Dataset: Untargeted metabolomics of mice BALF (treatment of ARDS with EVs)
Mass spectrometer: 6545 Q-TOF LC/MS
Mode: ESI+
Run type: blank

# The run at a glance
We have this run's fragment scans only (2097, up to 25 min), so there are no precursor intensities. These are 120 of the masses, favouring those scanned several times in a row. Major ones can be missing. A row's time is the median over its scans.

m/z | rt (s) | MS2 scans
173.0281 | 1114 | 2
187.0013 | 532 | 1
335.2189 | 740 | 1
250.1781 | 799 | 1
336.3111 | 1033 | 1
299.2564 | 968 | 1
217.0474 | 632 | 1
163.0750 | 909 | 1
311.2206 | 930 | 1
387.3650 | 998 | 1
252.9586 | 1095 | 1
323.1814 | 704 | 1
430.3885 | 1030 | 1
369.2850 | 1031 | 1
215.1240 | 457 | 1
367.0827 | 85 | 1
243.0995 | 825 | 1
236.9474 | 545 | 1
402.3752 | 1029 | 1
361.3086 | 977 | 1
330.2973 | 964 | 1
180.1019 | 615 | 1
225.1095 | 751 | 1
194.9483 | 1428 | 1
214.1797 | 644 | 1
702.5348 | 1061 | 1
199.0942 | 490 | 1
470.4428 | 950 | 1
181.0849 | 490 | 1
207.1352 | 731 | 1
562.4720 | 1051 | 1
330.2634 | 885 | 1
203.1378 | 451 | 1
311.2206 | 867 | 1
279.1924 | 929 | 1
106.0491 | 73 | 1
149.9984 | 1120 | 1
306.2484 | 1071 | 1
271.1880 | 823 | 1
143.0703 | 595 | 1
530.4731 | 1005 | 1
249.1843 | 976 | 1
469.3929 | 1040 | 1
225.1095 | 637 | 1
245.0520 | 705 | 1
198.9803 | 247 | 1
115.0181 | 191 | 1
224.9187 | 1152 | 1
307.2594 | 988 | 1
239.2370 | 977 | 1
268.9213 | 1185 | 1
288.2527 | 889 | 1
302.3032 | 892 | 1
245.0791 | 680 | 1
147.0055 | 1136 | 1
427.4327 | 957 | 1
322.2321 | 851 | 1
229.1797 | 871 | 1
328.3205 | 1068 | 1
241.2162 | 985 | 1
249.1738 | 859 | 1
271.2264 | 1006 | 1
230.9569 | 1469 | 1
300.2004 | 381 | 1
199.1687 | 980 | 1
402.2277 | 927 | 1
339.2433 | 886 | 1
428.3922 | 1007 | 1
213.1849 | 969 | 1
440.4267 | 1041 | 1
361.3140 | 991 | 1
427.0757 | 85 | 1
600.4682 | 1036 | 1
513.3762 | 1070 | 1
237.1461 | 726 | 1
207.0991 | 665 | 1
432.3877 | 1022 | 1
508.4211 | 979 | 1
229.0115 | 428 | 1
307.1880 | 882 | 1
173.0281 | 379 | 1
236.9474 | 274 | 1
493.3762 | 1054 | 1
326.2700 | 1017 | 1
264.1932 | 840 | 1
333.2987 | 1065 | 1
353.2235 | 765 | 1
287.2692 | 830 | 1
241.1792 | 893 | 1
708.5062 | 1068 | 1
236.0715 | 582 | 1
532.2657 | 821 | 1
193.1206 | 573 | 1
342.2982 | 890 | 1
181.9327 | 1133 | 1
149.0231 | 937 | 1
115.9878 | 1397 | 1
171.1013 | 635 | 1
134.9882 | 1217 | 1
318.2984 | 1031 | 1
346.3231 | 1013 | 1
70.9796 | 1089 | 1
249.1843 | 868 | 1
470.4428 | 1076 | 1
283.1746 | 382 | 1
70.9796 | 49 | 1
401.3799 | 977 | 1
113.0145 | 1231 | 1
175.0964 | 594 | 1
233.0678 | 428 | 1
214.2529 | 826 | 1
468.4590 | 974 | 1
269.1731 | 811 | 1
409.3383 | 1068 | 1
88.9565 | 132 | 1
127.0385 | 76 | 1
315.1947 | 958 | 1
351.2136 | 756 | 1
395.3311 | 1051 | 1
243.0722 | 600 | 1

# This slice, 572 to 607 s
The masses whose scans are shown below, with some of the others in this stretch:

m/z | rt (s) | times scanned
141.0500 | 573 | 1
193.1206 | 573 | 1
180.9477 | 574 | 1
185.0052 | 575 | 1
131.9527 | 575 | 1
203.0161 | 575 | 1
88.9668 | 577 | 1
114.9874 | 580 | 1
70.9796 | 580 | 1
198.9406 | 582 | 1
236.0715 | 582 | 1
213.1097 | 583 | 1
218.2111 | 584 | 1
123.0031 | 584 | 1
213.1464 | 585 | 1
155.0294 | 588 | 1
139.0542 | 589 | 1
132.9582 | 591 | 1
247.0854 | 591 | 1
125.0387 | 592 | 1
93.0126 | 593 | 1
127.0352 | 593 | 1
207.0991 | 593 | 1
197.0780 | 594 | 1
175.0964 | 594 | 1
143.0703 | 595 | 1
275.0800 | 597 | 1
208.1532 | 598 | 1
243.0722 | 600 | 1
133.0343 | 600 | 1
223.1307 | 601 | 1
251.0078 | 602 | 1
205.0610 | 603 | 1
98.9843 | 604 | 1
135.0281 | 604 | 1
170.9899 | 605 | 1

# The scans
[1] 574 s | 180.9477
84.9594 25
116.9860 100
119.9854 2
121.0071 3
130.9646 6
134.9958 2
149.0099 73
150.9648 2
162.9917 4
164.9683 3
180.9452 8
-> Reads as inorganic or metal-containing ion. (p = 0.80)

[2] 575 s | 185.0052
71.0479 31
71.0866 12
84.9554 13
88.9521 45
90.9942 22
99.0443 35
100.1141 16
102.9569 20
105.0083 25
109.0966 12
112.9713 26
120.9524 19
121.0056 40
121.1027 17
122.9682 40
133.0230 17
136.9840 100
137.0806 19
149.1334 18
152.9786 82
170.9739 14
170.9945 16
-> Precursor loses CH4O to 152.9786.

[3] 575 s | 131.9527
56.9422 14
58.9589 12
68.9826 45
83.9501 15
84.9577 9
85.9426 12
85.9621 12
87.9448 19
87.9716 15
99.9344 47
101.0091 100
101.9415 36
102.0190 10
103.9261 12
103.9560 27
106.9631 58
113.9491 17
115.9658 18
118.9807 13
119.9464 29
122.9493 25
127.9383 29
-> Precursor loses CH2O to 101.9415, CH4S to 83.9501.

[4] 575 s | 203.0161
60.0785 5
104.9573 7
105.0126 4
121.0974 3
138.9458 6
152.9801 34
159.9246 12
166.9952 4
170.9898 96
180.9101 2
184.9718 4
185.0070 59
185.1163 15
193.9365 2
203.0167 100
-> Tentative composition C5H8NaO7+. This spectrum alone may not be enough to confirm it. (p = 0.63).
Assigned peaks:
  203.0167 = C5H8NaO7+ precursor
  185.0070 = C5H6NaO6+
  170.9898 = C4H4NaO6+
Chance of each structure for C5H8O7 [M+Na]+:
  COC(O)(C(=O)O)C(O)C(=O)O (in silico): 0.07
  COC(=O)C(O)C(O)(O)C(=O)O (in silico): 0.03
  something else: 0.90

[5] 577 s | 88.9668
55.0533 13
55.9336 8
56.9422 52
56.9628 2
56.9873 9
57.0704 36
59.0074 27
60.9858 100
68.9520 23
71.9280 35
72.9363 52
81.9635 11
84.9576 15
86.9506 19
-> Reads as inorganic or metal-containing ion. (p = 0.80)

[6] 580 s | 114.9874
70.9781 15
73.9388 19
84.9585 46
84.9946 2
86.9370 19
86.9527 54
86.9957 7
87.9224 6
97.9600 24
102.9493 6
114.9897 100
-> Reads as inorganic or metal-containing ion. (p = 0.80)

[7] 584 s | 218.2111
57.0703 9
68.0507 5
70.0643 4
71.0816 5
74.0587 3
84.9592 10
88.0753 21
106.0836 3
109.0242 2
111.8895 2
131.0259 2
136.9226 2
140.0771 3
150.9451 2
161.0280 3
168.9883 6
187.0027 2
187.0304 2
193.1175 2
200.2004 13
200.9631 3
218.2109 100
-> Tentative composition C12H28NO2+. (p = 0.60).
Assigned peaks:
  218.2109 = C12H28NO2+ precursor
  200.2004 = C12H26NO+
  88.0753 = C4H10NO+
  70.0643 = C4H8N+
  68.0507 = C4H6N+
  57.0703 = C4H9+

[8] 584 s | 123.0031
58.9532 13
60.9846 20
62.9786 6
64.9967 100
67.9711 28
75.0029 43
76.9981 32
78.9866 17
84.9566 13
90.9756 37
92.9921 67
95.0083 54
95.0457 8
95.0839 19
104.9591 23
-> Reads as inorganic or metal-containing ion. This scan alone may not settle the call. (p = 0.64)

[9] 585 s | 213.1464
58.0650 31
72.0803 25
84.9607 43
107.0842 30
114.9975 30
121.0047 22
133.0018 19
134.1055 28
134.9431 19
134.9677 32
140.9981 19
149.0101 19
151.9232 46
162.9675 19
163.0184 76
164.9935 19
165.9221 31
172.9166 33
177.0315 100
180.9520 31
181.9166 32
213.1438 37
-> Not annotated.

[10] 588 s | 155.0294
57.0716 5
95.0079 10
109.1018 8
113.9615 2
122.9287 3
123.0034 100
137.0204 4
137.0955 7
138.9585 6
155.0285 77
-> Precursor loses CH4O to 123.0034, C2H4O2 to 95.0079. Candidate ion formulas, none certain: C4H12O2PS+ 0.12.

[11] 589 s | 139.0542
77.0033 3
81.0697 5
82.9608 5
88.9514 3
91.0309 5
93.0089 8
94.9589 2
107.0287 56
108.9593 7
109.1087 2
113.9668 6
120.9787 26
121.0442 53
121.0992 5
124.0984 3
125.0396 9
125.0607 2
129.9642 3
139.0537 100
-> Precursor loses H2O to 121.0442, CH4O to 107.0287.

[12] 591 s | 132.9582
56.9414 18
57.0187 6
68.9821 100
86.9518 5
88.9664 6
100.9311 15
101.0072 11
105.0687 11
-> Reads as inorganic or metal-containing ion. (p = 0.80)

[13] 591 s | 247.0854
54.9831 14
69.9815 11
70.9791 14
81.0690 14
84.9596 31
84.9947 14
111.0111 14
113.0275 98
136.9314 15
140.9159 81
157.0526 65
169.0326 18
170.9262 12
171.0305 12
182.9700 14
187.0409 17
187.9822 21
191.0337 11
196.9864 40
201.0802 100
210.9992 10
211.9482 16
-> Probably not a sample metabolite as such: calcium adduct ion, CaC9H19O5+. This scan alone may not settle the call. (p = 0.73)

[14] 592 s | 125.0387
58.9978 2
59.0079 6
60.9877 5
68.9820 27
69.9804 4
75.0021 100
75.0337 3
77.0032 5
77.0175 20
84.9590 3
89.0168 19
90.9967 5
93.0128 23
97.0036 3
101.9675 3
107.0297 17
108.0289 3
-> Probably not a sample metabolite as such: aluminium adduct ion, AlC2H10O4+. (p = 0.68)

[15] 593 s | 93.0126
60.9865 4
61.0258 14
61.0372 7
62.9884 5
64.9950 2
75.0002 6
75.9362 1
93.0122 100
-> Tentative composition CH5N2OS+. This scan alone may not settle the call.

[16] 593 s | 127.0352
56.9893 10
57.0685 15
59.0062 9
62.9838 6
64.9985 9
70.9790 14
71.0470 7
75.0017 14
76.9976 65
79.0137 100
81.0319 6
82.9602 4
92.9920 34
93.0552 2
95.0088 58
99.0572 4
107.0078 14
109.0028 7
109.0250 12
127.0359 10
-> Probably not a sample metabolite as such: magnesium adduct ion, MgC3H7N2O2+. (p = 0.71)

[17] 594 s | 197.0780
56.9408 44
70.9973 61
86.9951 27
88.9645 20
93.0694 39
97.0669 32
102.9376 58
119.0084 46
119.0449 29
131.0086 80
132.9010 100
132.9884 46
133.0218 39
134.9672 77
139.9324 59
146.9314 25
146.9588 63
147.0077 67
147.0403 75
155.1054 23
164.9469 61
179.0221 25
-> The ion is C8H14NaO4+. This ion alone may not settle the call. Some main peaks are unassigned, so the spectrum may be mixed.

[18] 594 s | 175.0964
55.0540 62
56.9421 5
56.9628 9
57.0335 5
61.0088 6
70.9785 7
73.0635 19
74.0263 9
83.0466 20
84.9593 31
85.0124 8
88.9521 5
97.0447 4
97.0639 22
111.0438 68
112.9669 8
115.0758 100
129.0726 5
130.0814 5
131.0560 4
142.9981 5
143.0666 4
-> C8H15O4+; most likely C8H14O4 as [M+H]+. No structure assigned. (p = 0.96).
Assigned peaks:
  115.0758 = C6H11O2+
  111.0438 = C6H7O2+
  97.0639 = C6H9O+
  57.0335 = C3H5O+
  55.0540 = C4H7+
Chance of each structure for C8H14O4 [M+H]+:
  Dimethyl adipate, COC(=O)CCCCC(=O)OC: 0.44
  something else: 0.56

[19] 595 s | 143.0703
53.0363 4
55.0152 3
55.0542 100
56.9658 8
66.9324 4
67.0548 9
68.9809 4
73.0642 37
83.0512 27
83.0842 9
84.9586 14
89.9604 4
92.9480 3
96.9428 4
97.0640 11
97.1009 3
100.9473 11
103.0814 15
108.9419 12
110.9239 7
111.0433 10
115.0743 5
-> C7H11O3+; most likely C7H10O3 as [M+H]+. No structure assigned. (p = 0.83).
Assigned peaks:
  115.0743 = C6H11O2+
  111.0433 = C6H7O2+
  97.0640 = C6H9O+
  73.0642 = C4H9O+
  67.0548 = C5H7+
  55.0542 = C4H7+

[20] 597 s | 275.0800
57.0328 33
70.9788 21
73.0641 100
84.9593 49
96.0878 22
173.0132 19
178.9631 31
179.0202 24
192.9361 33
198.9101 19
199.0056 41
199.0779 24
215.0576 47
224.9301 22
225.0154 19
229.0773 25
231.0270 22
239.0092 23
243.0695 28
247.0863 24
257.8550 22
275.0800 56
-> Precursor loses C2H4O2 to 215.0576. Low-mass fragments fit 57.0328 C3H5O+.

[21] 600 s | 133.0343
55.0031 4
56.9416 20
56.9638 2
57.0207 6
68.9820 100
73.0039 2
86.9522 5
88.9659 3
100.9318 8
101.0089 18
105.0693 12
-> Probably not a sample metabolite as such: magnesium adduct ion, MgC3H9O4+. (p = 0.74)

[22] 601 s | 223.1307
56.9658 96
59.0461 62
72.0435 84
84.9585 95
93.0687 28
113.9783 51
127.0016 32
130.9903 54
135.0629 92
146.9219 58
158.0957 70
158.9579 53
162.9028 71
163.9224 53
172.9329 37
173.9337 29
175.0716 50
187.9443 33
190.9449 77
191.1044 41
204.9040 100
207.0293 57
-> Precursor loses CH4O to 191.1044. Low-mass fragments fit 72.0435 C3H6NO+.

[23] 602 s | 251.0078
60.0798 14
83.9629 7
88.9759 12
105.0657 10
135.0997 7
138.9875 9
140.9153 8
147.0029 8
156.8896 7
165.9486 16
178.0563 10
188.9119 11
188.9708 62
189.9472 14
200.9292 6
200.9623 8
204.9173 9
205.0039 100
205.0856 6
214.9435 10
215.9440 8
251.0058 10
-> Unassigned.

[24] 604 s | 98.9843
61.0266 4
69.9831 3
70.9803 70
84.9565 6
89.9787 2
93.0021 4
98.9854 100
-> Reads as inorganic or metal-containing ion. (p = 0.80)

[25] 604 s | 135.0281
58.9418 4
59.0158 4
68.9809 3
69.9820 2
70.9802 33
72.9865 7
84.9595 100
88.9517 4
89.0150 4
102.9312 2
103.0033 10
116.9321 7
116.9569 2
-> Reads as inorganic or metal-containing ion. (p = 0.80)

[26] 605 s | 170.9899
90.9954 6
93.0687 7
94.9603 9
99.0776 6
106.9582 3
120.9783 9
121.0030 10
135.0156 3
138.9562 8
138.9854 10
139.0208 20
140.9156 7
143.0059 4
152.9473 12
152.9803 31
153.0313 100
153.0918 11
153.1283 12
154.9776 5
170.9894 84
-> Probably not a sample metabolite as such: calcium adduct ion, CaC4H7N2OS+. (p = 0.69)

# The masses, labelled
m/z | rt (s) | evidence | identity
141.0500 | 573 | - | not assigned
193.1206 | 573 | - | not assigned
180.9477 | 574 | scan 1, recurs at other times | probably an inorganic or metal-containing ion (perhaps background, or a peak's tail)
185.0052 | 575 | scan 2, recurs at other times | not assigned (perhaps background, or a peak's tail)
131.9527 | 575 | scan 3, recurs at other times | not assigned (perhaps background, or a peak's tail)
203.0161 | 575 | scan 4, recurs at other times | tentatively C5H8NaO7+ (perhaps background, or a peak's tail)
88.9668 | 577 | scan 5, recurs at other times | probably an inorganic or metal-containing ion (perhaps background, or a peak's tail)
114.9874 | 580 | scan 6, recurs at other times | probably an inorganic or metal-containing ion (perhaps background, or a peak's tail)
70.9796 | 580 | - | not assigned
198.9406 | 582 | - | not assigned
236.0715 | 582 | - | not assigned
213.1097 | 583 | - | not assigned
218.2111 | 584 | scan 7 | tentatively C12H28NO2+
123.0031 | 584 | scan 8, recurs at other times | probably an inorganic or metal-containing ion (perhaps background, or a peak's tail)
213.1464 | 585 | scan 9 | not assigned
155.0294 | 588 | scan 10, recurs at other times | not assigned (perhaps background, or a peak's tail)
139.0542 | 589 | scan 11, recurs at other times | not assigned (perhaps background, or a peak's tail)
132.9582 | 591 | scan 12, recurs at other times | probably an inorganic or metal-containing ion (perhaps background, or a peak's tail)
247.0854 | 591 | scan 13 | probably a calcium adduct ion
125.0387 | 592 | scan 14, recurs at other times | probably an aluminium adduct ion (perhaps background, or a peak's tail)
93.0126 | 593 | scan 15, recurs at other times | tentatively CH5N2OS+ (perhaps background, or a peak's tail)
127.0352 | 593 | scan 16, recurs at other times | probably a magnesium adduct ion (perhaps background, or a peak's tail)
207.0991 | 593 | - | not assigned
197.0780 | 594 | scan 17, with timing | probably [M+Na]+ of the molecule that gives 175.0964 (C8H14O4)
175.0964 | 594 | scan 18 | probably C8H14O4 [M+H]+
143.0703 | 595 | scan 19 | probably C7H10O3 [M+H]+
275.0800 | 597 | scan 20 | not assigned
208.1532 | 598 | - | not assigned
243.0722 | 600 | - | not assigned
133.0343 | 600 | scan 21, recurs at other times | probably a magnesium adduct ion (perhaps background, or a peak's tail)
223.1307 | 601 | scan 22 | not assigned
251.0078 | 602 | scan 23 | not assigned
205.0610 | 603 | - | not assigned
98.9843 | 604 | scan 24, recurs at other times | probably an inorganic or metal-containing ion (perhaps background, or a peak's tail)
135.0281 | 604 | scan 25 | probably an inorganic or metal-containing ion
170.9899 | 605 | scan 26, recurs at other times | probably a calcium adduct ion (perhaps background, or a peak's tail)

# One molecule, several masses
- At 594 s, 2 masses probably come from one molecule, C8H14O4: 175.0964 [M+H]+ and 197.0780 [M+Na]+.